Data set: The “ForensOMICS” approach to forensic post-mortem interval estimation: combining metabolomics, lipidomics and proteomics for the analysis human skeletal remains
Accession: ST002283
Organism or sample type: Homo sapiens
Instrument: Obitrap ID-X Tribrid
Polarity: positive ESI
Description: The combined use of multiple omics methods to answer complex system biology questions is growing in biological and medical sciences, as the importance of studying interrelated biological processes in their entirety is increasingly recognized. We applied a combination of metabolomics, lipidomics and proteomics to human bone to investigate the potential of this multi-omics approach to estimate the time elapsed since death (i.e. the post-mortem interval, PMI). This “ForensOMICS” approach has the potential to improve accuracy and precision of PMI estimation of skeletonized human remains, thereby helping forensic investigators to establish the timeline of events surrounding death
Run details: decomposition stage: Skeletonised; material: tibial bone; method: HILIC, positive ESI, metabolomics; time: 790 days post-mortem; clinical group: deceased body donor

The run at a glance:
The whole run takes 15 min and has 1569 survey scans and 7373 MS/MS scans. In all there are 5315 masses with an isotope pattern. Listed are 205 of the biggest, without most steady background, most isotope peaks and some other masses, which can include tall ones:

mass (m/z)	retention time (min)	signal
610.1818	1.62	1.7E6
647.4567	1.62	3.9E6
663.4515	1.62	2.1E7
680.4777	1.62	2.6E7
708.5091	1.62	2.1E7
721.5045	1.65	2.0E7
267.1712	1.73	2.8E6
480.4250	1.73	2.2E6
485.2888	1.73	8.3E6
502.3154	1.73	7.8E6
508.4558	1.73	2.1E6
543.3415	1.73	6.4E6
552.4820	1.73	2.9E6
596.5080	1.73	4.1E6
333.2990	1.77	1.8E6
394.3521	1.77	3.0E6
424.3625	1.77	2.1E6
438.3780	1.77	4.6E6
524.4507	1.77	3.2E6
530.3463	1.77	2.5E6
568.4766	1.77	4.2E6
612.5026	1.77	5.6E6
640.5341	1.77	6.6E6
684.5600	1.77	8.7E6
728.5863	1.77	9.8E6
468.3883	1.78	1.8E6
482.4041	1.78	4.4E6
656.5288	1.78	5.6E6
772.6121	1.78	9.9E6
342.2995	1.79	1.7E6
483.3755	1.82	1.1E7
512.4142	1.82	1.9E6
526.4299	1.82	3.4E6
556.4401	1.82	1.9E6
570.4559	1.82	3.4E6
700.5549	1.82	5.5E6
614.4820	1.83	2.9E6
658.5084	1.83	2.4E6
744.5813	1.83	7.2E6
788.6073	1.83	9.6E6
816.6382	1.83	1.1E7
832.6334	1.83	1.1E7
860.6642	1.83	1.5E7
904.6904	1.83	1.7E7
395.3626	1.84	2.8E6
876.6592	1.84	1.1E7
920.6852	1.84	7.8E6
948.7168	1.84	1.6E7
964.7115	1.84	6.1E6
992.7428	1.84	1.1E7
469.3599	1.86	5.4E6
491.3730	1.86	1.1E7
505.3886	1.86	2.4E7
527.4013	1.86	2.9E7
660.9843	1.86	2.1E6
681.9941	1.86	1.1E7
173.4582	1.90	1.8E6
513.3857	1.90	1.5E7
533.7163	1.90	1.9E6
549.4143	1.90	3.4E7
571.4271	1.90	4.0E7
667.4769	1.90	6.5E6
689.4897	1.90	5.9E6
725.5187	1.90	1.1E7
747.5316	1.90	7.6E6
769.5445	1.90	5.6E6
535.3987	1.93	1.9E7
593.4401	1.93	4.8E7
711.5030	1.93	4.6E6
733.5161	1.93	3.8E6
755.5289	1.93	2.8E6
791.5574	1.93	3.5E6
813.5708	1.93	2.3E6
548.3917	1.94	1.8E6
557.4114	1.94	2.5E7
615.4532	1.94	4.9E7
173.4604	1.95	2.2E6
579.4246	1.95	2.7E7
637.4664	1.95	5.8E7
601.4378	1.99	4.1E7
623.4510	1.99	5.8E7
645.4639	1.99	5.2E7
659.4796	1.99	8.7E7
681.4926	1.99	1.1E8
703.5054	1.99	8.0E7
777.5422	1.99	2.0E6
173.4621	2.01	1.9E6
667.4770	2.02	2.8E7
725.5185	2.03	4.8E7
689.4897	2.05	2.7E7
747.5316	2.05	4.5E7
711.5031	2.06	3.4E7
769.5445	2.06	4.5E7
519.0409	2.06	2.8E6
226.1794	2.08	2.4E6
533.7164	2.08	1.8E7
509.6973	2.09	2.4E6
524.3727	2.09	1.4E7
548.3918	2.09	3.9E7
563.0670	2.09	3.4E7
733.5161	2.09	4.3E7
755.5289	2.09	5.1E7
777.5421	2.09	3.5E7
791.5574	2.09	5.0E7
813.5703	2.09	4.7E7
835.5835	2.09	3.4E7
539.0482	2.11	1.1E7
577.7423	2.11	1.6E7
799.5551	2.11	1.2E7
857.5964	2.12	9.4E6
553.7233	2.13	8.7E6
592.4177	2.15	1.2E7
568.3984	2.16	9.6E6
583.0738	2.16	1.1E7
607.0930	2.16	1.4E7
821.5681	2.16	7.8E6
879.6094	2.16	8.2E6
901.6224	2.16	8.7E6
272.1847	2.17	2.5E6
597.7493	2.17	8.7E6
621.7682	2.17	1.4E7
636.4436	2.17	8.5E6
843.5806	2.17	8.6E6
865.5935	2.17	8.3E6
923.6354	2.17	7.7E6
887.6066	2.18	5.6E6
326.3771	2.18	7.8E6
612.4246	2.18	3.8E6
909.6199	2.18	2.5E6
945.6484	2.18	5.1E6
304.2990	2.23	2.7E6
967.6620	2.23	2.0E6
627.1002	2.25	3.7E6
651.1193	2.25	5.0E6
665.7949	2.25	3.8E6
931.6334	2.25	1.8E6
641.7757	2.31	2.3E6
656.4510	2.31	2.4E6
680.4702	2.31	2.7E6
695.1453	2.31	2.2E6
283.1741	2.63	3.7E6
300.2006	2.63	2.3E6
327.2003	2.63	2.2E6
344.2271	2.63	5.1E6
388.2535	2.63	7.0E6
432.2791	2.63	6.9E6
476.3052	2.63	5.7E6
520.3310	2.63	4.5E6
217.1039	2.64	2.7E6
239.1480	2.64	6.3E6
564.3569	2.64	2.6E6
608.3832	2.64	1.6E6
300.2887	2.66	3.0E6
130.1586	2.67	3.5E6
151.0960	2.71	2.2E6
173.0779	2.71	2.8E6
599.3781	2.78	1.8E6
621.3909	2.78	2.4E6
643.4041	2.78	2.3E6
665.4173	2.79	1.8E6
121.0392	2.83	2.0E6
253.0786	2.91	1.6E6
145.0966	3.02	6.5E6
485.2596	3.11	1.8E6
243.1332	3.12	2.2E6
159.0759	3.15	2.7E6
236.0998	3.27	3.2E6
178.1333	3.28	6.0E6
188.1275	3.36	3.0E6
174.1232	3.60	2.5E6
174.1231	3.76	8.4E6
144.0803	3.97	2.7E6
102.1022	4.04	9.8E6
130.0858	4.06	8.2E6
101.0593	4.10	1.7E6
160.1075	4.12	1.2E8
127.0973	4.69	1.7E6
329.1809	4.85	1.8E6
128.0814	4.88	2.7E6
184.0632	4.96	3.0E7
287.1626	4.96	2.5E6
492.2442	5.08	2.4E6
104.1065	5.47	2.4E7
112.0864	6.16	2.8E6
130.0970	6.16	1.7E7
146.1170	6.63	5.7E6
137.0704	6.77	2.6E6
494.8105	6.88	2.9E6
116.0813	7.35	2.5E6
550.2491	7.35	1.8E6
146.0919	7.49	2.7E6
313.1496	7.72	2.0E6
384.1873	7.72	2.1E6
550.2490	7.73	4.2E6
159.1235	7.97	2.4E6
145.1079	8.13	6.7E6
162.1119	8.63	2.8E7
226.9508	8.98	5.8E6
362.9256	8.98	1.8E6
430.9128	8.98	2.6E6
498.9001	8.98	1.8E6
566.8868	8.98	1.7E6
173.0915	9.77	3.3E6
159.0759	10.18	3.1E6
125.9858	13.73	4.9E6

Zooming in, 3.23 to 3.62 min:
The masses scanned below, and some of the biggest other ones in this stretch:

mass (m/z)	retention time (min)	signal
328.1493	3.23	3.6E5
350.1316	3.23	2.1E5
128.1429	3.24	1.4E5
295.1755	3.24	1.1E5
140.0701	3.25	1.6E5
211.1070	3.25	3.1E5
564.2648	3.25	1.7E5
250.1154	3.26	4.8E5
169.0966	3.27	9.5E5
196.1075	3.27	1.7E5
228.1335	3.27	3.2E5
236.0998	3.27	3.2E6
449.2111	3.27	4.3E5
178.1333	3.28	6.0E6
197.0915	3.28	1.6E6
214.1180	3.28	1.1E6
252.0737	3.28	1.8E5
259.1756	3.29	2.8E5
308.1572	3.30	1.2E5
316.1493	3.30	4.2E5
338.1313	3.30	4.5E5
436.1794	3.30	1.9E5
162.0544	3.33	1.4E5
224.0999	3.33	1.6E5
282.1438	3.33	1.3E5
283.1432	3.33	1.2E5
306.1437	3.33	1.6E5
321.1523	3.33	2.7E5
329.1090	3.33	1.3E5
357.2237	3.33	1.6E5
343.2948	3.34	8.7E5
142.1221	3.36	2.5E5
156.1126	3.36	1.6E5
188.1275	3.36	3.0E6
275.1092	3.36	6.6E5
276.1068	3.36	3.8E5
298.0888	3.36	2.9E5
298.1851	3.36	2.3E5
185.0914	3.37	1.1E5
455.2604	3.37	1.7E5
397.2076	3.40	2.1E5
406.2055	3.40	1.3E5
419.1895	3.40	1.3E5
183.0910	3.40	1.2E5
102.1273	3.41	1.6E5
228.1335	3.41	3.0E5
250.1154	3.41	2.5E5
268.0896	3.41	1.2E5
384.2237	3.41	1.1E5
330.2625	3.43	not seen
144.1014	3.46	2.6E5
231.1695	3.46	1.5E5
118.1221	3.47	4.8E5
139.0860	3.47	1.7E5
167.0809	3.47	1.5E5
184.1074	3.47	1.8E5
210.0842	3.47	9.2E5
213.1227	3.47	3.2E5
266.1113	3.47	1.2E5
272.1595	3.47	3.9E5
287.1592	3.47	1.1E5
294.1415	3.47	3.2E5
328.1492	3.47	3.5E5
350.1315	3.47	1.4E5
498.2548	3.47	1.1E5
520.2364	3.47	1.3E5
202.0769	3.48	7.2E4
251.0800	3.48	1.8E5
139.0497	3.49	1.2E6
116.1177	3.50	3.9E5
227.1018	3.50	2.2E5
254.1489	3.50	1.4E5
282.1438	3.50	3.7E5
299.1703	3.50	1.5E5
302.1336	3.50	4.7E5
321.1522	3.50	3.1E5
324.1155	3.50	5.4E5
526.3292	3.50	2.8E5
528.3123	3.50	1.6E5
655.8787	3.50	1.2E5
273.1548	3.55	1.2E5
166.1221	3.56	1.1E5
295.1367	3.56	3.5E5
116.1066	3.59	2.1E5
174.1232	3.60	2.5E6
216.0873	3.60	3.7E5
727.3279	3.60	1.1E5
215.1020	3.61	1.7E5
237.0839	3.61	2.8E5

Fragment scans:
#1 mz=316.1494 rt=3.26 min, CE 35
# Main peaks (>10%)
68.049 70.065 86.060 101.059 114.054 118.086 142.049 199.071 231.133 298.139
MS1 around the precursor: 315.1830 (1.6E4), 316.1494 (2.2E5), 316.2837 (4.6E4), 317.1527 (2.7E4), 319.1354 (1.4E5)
C13H22N3O6+; most likely C13H21N3O6 as [M+H]+. No structure assigned. Confidence 0.96.
Assigned peaks: 68.049 C4H6N+; 70.065 C4H8N+; 86.060 C4H8NO+; 101.059 C5H9O2+; 114.054 C5H8NO2+; 118.086 C5H12NO2+; 142.049 C6H8NO3+; 199.071 C8H11N2O4+; 231.133 C10H19N2O4+ (loss of C3H3NO2); 298.139 C13H20N3O5+ (loss of H2O)

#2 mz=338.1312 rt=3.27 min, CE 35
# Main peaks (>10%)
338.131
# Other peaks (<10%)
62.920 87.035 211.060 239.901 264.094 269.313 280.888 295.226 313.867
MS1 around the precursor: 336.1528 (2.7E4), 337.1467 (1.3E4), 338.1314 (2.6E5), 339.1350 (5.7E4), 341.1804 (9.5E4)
Appears at about the same time as scan 1, and the two masses fit one molecule, C13H21N3O6, as [M+H]+ there and [M+Na]+ here. That would make the ion C13H21N3NaO6+.

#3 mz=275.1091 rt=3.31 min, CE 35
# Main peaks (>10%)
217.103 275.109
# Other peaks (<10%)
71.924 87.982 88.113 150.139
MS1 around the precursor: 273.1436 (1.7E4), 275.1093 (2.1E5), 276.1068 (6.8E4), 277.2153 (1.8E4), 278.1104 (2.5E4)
Best ion formula, uncertain: C10H20NaO7+. A better scan would help confirm this.

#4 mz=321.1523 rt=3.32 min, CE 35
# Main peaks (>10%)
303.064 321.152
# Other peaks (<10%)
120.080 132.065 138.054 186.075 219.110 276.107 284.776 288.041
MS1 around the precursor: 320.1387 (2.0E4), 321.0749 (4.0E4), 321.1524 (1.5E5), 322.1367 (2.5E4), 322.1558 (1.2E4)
The ion is C13H22N4NaO4+. This ion alone may not settle the call.

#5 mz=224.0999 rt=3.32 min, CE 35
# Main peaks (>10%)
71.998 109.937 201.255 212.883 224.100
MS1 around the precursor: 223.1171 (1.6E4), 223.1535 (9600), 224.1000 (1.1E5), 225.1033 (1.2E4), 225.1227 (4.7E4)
The ion is C8H15N3NaO3+. This ion alone may not settle the call.

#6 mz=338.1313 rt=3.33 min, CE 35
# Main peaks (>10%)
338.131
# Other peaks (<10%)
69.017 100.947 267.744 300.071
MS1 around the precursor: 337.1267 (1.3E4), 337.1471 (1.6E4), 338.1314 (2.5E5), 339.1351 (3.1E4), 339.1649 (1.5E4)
Appears at about the same time as scan 1, and together they fit one molecule, C13H21N3O6, as [M+H]+ there and [M+Na]+ here. So this ion is probably C13H21N3NaO6+.

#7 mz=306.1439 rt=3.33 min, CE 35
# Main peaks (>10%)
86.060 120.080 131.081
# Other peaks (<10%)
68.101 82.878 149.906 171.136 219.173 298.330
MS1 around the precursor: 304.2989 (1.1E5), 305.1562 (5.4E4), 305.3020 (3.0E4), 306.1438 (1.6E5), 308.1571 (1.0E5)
C15H20N3O4+; most likely C15H19N3O4 as [M+H]+. No structure assigned. Confidence 0.98.
Structure candidates for C15H19N3O4 [M+H]+, most likely first: 12% NC(=O)C1CC(O)CN1C(=O)C(Cc1ccccc1)NC=O (in silico); 88% something else
Assigned peaks: 86.060 C4H8NO+; 120.080 C8H10N+; 131.081 C5H11N2O2+

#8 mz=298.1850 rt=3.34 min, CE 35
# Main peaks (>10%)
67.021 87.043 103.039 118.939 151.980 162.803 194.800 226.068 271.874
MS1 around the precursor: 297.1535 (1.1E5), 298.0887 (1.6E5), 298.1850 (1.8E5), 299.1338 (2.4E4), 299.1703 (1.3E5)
The ion is C12H28NO7+. A better scan would help confirm this. The spectrum may be mixed.

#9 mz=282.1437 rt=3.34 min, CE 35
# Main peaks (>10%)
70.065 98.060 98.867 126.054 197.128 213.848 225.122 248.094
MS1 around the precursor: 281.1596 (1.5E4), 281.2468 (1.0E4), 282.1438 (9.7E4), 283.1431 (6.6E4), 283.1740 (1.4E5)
Best ion formula, uncertain: C13H20N3O4+. Confidence 0.71.
Assigned peaks: 70.065 C4H8N+; 98.060 C5H8NO+; 126.054 C6H8NO2+; 197.128 C10H17N2O2+ (loss of C3H3NO2); 225.122 C11H17N2O3+ (loss of C2H3NO)

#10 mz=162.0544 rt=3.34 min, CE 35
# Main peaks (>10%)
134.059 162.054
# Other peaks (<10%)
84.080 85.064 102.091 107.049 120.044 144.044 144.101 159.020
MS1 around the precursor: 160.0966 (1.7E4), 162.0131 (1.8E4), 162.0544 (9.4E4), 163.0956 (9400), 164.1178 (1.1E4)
C9H8NO2+; most likely C9H7NO2 as [M+H]+. No structure assigned. Confidence 0.72.
Assigned peaks: 107.049 C7H7O+ (loss of C2HNO); 120.044 C7H6NO+ (loss of C2H2O); 134.059 C8H8NO+ (loss of CO); 144.044 C9H6NO+ (loss of H2O); 162.054 precursor

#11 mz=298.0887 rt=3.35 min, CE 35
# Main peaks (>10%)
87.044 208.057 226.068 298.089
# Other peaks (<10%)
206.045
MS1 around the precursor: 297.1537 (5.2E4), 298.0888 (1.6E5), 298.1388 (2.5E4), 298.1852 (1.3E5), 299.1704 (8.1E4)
The ion is C11H17NNaO7+. Confidence 0.98.
Structure candidates for C11H17NO7 [M+Na]+, most likely first: 11% CC(O)=NC1C2OCC(O2)C(O)C1OC(C)C(=O)O; 89% something else
Assigned peaks: 87.044 C4H7O2+; 208.057 C8H11NNaO4+ (loss of C3H6O3); 226.068 C8H13NNaO5+ (loss of C3H4O2); 298.089 precursor

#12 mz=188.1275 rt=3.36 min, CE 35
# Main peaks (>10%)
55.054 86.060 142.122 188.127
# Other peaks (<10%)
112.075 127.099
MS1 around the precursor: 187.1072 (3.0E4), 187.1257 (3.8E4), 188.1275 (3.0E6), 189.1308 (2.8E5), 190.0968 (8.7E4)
Likely 4-methyl-2-(2-oxopropylamino)pentanoic acid, CC(=O)CNC(CC(C)C)C(=O)O or a close isomer (C9H17NO3, [M+H]+). Confidence 0.73.
Assigned peaks: 55.054 C4H7+; 86.060 C4H8NO+; 112.075 C6H10NO+ (loss of C3H8O2); 142.122 C8H16NO+ (loss of CH2O2); 188.127 precursor

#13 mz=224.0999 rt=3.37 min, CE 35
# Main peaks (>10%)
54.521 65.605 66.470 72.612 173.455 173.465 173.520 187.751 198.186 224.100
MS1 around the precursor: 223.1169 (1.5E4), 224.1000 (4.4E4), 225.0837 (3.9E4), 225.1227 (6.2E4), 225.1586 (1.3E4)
The ion is C8H15N3NaO3+. This ion alone may not settle the call. Much of the strong signal is not assigned to this ion.

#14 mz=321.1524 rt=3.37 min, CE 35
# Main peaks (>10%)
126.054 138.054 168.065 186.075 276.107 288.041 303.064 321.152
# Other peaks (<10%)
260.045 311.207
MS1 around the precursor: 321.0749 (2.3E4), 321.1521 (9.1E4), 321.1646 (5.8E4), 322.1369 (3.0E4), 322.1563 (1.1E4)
C13H22N4NaO4+; most likely C13H22N4O4 as [M+Na]+. No structure assigned. This ion alone may not settle the call. Confidence 0.85. The spectrum may be mixed.
Assigned peaks: 126.054 C6H8NO2+; 138.054 C7H8NO2+; 168.065 C8H10NO3+; 186.075 C8H12NO4+; 276.107 C12H17N2NaO4+•; 321.152 precursor

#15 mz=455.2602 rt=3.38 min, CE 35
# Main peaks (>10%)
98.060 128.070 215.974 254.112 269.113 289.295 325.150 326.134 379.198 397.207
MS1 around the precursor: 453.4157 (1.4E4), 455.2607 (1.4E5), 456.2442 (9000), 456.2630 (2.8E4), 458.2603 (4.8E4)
Best ion formula, uncertain: C20H35N6O6+. This ion alone may not settle the call.

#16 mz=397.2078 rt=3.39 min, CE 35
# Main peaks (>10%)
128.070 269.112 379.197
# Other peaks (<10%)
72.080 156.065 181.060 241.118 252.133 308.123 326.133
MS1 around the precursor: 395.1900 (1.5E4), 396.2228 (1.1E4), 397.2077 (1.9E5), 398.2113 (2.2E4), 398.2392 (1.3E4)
Best ion formula, uncertain: C18H29N4O6+. Confidence 0.66.
Assigned peaks: 72.080 C4H10N+; 128.070 C6H10NO2+; 156.065 C7H10NO3+; 181.060 C8H9N2O3+; 241.118 C11H17N2O4+; 252.133 C12H18N3O3+; 269.112 C12H17N2O5+; 308.123 C14H18N3O5+ (loss of C4H11NO); 326.133 C14H20N3O6+ (loss of C4H9N)

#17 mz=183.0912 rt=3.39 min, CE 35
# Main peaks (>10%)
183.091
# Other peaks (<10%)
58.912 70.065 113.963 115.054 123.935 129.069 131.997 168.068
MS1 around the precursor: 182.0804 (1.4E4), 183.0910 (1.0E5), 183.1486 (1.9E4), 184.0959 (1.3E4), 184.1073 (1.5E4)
C12H11N2+; most likely C12H10N2 as [M+H]+. No structure assigned. Confidence 0.97.
Structure candidates for C12H10N2 [M+H]+, most likely first: 30% Harman, Cc1nccc2c1[nH]c1ccccc12; 70% something else
Assigned peaks: 115.054 C9H7+ (loss of C3H4N2); 129.069 C10H9+ (loss of C2H2N2); 168.068 C11H8N2+•; 183.091 precursor

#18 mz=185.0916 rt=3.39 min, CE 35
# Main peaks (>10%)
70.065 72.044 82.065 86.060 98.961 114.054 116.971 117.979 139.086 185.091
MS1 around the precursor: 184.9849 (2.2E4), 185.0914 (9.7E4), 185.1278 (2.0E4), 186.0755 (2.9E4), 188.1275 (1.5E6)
Best ion formula, uncertain: C8H13N2O3+. Confidence 0.70.
Structure candidates for C8H12N2O3 [M+H]+, most likely first: 8% 1-(2-cyanoethyl)-1-oxidopyrrolidin-1-ium-2-carboxylic acid, N#CCC[N+]1([O-])CCCC1C(=O)O; 6% CN1CC(=O)N2CC(O)CC2C1=O; 86% something else
Assigned peaks: 70.065 C4H8N+; 72.044 C3H6NO+; 82.065 C5H8N+; 86.060 C4H8NO+ (loss of C4H5NO2); 114.054 C5H8NO2+ (loss of C3H5NO); 139.086 C7H11N2O+ (loss of CH2O2); 185.091 precursor

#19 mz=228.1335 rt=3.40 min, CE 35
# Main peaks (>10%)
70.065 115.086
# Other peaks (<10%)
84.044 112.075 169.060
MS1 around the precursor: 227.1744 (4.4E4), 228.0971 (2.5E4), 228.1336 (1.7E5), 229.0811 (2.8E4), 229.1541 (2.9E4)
Tentatively 1-[2-(propanoylamino)acetyl]pyrrolidine-2-carboxamide, CCC(=O)NCC(=O)N1CCCC1C(N)=O or a related isomer (C10H17N3O3, [M+H]+). Confidence 0.51. Likely class: Carboxylic acids and derivatives.
Assigned peaks: 70.065 C4H8N+; 84.044 C4H6NO+; 112.075 C6H10NO+; 115.086 C5H11N2O+; 169.060 C7H9N2O3+ (loss of C3H9N)

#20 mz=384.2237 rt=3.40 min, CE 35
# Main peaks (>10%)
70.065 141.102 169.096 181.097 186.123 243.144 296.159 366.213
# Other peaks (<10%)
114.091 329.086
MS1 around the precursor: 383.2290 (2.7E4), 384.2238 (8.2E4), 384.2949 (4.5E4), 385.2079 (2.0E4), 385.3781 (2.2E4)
Best ion formula, uncertain: C17H30N5O5+. Confidence 0.69.
Assigned peaks: 70.065 C4H8N+; 114.091 C6H12NO+; 141.102 C7H13N2O+; 169.096 C8H13N2O2+; 181.097 C9H13N2O2+; 186.123 C8H16N3O2+; 243.144 C10H19N4O3+; 296.159 C14H22N3O4+ (loss of C3H8N2O)

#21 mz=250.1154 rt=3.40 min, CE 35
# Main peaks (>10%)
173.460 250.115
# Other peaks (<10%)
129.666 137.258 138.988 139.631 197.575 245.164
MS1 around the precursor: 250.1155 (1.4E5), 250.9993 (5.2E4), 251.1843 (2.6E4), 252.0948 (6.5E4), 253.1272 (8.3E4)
Appears at about the same time as scan 19, and together they fit one molecule, C10H17N3O3, as [M+H]+ there and [M+Na]+ here. So this ion is probably C10H17N3NaO3+.

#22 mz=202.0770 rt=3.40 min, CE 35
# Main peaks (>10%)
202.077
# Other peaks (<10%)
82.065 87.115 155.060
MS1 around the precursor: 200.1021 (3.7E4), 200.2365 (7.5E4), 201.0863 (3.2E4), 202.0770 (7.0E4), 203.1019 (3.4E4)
Reads as inorganic or metal-containing ion. A better scan would help confirm this. Confidence 0.78.

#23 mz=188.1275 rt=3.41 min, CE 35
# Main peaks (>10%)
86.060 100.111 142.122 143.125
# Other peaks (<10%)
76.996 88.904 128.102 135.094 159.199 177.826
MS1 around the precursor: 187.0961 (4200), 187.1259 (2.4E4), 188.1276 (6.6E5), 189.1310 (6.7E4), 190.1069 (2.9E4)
Best ion formula, uncertain: C9H18NO3+. Much of the strong signal is not assigned to this ion.

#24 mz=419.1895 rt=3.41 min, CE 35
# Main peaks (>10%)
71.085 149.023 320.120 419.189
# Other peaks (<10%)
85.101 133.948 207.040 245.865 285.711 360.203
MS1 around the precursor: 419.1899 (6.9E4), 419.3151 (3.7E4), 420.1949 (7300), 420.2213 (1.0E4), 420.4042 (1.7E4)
Unassigned.

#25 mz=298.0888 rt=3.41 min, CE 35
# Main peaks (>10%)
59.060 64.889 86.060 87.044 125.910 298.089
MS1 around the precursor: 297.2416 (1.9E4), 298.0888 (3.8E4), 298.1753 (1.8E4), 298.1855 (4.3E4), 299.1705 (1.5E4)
The ion is C11H17NNaO7+. A better scan would help confirm this. The spectrum may be mixed.

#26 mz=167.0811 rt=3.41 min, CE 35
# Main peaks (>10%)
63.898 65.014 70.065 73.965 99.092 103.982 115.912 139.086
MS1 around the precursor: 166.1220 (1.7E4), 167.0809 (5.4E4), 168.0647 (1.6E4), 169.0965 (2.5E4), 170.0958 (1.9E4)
Best ion formula, uncertain: C8H11N2O2+.

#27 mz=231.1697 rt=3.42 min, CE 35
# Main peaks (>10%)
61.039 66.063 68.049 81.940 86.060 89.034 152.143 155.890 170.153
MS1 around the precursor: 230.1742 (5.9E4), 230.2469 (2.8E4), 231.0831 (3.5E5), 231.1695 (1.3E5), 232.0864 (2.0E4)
The ion is C11H23N2O3+. A better scan would help confirm this. Confidence 0.95. The spectrum may be mixed.
Assigned peaks: 68.049 C4H6N+; 86.060 C4H8NO+; 89.034 C2H5N2O2+; 152.143 C10H18N+ (loss of CH5NO3); 170.153 C10H20NO+ (loss of CH3NO2)

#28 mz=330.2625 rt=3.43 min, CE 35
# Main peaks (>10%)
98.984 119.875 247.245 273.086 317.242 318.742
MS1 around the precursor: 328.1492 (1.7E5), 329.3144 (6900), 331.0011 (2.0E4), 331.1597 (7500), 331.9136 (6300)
Best ion formula, uncertain: C18H36NO4+. Much of the strong signal is not assigned to this ion.

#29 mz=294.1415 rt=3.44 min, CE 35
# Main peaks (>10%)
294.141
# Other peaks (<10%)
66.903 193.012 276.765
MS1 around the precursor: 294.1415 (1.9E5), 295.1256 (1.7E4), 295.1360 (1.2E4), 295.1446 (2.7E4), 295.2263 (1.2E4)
The ion is C12H21N3NaO4+. This ion alone may not settle the call.

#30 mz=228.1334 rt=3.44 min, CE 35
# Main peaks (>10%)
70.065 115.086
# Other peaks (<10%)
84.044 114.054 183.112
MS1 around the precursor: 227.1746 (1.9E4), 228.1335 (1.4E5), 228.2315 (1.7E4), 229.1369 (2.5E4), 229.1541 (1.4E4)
Tentatively 1-[2-(propanoylamino)acetyl]pyrrolidine-2-carboxamide, CCC(=O)NCC(=O)N1CCCC1C(N)=O or a related isomer (C10H17N3O3, [M+H]+). Confidence 0.51.
Assigned peaks: 70.065 C4H8N+; 84.044 C4H6NO+; 114.054 C5H8NO2+; 115.086 C5H11N2O+; 183.112 C9H15N2O2+ (loss of CH3NO)

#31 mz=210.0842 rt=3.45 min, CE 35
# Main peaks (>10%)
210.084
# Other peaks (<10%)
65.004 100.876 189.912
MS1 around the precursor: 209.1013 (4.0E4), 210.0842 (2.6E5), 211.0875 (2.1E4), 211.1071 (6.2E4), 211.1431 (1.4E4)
Best ion formula, uncertain: C7H13N3NaO3+. This ion alone may not settle the call.

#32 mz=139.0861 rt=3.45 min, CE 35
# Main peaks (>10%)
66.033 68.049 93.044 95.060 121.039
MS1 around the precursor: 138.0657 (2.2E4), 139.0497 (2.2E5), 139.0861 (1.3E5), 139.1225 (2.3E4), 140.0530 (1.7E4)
Comes out with scan 26, whose fragments include this mass, so it may be a piece formed before the scan. From this scan alone: C7H11N2O+; most likely C7H10N2O as [M+H]+. No structure assigned. Confidence 0.78. The spectrum may be mixed.
Assigned peaks: 66.033 C4H4N+ (loss of C3H7NO); 68.049 C4H6N+ (loss of C3H5NO); 93.044 C5H5N2+ (loss of C2H6O); 95.060 C5H7N2+ (loss of C2H4O)

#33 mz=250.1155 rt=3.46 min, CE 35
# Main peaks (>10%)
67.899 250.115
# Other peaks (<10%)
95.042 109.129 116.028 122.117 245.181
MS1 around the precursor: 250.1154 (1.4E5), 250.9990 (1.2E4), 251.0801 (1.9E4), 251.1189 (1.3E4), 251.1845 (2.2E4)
Elutes with scan 19, and the two masses fit one molecule, C10H17N3O3, as [M+H]+ there and [M+Na]+ here. So this ion is probably C10H17N3NaO3+.

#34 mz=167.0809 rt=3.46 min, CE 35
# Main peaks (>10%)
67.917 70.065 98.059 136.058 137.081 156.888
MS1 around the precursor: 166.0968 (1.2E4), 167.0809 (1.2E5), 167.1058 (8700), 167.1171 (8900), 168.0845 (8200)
Best ion formula, uncertain: C8H11N2O2+. Much of the strong signal is not assigned to this ion.

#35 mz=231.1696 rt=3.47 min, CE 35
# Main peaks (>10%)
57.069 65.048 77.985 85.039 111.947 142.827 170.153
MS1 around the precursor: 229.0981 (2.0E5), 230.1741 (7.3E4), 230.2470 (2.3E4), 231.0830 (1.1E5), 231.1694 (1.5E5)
Best ion formula, uncertain: C11H23N2O3+. Confidence 0.68.
Assigned peaks: 57.069 C4H9+; 85.039 C3H5N2O+; 170.153 C10H20NO+ (loss of CH3NO2)

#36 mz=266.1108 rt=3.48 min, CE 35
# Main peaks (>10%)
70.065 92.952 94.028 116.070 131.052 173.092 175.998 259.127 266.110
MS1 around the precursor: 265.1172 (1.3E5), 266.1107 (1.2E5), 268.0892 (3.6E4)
Not annotated.

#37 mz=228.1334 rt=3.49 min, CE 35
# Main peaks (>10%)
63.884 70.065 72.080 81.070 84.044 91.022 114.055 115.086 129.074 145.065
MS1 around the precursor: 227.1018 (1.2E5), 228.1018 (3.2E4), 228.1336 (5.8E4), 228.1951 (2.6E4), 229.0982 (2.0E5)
Best ion formula, uncertain: C10H18N3O3+. Confidence 0.75. The spectrum may be mixed.
Assigned peaks: 70.065 C4H8N+; 72.080 C4H10N+; 81.070 C6H9+; 84.044 C4H6NO+; 114.055 C5H8NO2+; 115.086 C5H11N2O+

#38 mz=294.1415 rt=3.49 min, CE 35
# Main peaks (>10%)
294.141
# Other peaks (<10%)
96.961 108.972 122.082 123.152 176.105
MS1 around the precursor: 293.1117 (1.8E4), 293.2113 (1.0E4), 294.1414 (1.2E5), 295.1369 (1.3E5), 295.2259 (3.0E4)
The ion is C12H21N3NaO4+. This ion alone may not settle the call.

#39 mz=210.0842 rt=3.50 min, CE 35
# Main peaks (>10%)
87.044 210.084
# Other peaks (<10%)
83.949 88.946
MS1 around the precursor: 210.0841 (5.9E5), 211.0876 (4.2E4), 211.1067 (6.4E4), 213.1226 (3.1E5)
Best ion formula, uncertain: C7H13N3NaO3+. This ion alone may not settle the call.

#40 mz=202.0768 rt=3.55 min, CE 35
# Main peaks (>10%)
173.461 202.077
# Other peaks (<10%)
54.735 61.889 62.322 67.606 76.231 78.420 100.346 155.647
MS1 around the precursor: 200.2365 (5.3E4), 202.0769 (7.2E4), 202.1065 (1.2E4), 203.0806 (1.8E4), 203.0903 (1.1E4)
Reads as inorganic or metal-containing ion. A better scan would help confirm this. Confidence 0.78.

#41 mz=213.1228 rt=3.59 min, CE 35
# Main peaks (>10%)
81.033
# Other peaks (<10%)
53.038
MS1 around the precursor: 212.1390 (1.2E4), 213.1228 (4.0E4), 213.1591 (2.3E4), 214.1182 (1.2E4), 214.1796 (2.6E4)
Best ion formula, uncertain: C10H17N2O3+. Confidence 0.68.
Assigned peaks: 53.038 C4H5+; 81.033 C5H5O+

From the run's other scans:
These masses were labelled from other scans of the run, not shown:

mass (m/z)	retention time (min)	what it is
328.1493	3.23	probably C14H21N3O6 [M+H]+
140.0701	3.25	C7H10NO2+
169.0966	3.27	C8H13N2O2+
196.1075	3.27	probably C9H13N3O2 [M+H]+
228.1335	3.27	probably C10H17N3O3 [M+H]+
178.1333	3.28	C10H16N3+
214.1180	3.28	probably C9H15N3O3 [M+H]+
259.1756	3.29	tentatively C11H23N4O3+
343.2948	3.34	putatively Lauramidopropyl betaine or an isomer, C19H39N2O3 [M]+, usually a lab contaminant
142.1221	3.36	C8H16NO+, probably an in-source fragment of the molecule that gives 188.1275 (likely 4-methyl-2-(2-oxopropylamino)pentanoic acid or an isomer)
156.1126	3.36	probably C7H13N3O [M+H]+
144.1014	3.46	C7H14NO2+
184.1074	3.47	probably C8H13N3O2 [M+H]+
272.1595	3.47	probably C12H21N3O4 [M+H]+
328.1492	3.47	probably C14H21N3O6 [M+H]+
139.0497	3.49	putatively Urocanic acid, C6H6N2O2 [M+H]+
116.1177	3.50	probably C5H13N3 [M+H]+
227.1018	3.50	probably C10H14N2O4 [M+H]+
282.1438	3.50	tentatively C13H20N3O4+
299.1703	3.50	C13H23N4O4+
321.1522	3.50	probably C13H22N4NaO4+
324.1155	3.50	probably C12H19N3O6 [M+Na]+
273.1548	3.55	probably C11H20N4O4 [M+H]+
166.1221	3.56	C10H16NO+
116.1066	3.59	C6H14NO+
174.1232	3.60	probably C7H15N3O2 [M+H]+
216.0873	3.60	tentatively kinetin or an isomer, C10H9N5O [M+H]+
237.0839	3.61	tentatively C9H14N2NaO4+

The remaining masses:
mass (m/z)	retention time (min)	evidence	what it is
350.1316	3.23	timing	probably [M+Na]+ of the molecule that gives 328.1493 (C14H21N3O6)
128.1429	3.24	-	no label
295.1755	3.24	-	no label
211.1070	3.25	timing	probably [M+H-NH3]+ of the molecule that gives 228.1335 (C10H17N3O3)
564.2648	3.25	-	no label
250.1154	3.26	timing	probably [M+Na]+ of the molecule that gives 228.1335 (C10H17N3O3)
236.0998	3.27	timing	probably [M+Na]+ of the molecule that gives 214.1180 (C9H15N3O3)
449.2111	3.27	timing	probably [2M+Na]+ of the molecule that gives 214.1180 (C9H15N3O3)
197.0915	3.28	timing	probably [M+H-NH3]+ of the molecule that gives 214.1180 (C9H15N3O3)
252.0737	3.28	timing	probably [M+K]+ of the molecule that gives 214.1180 (C9H15N3O3)
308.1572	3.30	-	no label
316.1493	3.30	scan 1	probably C13H21N3O6 [M+H]+
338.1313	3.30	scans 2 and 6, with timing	probably [M+Na]+ of the molecule that gives 316.1493 (C13H21N3O6)
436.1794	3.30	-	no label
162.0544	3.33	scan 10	probably C9H7NO2 [M+H]+
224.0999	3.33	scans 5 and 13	probably C8H15N3NaO3+
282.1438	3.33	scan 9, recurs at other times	tentatively C13H20N3O4+ (perhaps background, or a peak's tail)
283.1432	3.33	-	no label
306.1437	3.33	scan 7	probably C15H19N3O4 [M+H]+
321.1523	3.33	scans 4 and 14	probably C13H22N4O4 [M+Na]+ (the spectrum may be mixed)
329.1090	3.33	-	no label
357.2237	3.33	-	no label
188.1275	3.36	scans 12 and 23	likely 4-methyl-2-(2-oxopropylamino)pentanoic acid or an isomer, C9H17NO3 [M+H]+
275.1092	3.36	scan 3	tentatively C10H20NaO7+
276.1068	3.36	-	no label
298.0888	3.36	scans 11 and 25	C11H17NNaO7+
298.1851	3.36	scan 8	probably C12H28NO7+ (the spectrum may be mixed)
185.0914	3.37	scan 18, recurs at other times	tentatively C8H13N2O3+ (perhaps background, or a peak's tail)
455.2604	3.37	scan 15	tentatively C20H35N6O6+
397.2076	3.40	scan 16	tentatively C18H29N4O6+
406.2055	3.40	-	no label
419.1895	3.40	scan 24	no label
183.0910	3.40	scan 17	probably C12H10N2 [M+H]+
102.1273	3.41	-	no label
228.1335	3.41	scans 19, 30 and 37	tentatively 1-[2-(propanoylamino)acetyl]pyrrolidine-2-carboxamide or an isomer, C10H17N3O3 [M+H]+
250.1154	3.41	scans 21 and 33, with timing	probably [M+Na]+ of the molecule that gives 228.1335 (C10H17N3O3)
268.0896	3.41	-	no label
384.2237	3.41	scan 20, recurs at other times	tentatively C17H30N5O5+ (perhaps background, or a peak's tail)
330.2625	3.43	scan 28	tentatively C18H36NO4+ (the spectrum may be mixed) (not in the survey scan, so doubtful)
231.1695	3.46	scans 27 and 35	probably C11H23N2O3+ (the spectrum may be mixed)
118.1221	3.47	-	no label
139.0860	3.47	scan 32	probably C7H10N2O [M+H]+ (the spectrum may be mixed)
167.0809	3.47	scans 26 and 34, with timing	probably [M+H-NH3]+ of the molecule that gives 184.1074 (C8H13N3O2)
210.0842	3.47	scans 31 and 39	tentatively C7H13N3NaO3+
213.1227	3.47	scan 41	tentatively C10H17N2O3+
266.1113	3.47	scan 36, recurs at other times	no label (perhaps background, or a peak's tail)
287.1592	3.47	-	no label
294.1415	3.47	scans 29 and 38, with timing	probably [M+Na]+ of the molecule that gives 272.1595 (C12H21N3O4)
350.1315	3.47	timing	probably [M+Na]+ of the molecule that gives 328.1492 (C14H21N3O6)
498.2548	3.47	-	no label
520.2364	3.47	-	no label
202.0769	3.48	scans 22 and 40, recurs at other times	probably an inorganic or metal-containing ion (perhaps background, or a peak's tail)
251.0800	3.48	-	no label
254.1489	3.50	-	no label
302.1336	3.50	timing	probably [M+H]+ of the molecule that gives 324.1155 (C12H19N3O6)
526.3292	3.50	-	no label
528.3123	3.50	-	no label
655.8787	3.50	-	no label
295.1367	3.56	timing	probably [M+Na]+ of the molecule that gives 273.1548 (C11H20N4O4)
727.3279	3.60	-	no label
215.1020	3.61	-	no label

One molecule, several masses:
- At 3.23 min, 2 masses probably come from one molecule, C14H21N3O6: 328.1493 [M+H]+ and 350.1316 [M+Na]+.
- At 3.27 min, 3 masses probably come from one molecule, C10H17N3O3: 228.1335 [M+H]+, 250.1154 [M+Na]+ and 211.1070 [M+H-NH3]+.
- At 3.28 min, 5 masses probably come from one molecule, C9H15N3O3: 214.1180 [M+H]+, 236.0998 [M+Na]+, 252.0737 [M+K]+, 449.2111 [2M+Na]+ and 197.0915 [M+H-NH3]+.
- At 3.30 min, 2 masses probably come from one molecule, C13H21N3O6: 316.1493 [M+H]+ and 338.1313 [M+Na]+.
- At 3.36 min, 2 masses probably come from one molecule, likely 4-methyl-2-(2-oxopropylamino)pentanoic acid or an isomer (C9H17NO3): 188.1275 [M+H]+ and 142.1221 fragment.
- At 3.41 min, 2 masses probably come from one molecule, tentatively 1-[2-(propanoylamino)acetyl]pyrrolidine-2-carboxamide or an isomer (C10H17N3O3): 228.1335 [M+H]+ and 250.1154 [M+Na]+.
- At 3.47 min, 2 masses probably come from one molecule, C12H21N3O4: 272.1595 [M+H]+ and 294.1415 [M+Na]+.
- At 3.47 min, 2 masses probably come from one molecule, C14H21N3O6: 328.1492 [M+H]+ and 350.1315 [M+Na]+.
- At 3.47 min, 2 masses probably come from one molecule, C8H13N3O2: 184.1074 [M+H]+ and 167.0809 [M+H-NH3]+.
- At 3.50 min, 2 masses probably come from one molecule, C12H19N3O6: 324.1155 [M+Na]+ and 302.1336 [M+H]+.
- At 3.55 min, 2 masses probably come from one molecule, C11H20N4O4: 273.1548 [M+H]+ and 295.1367 [M+Na]+.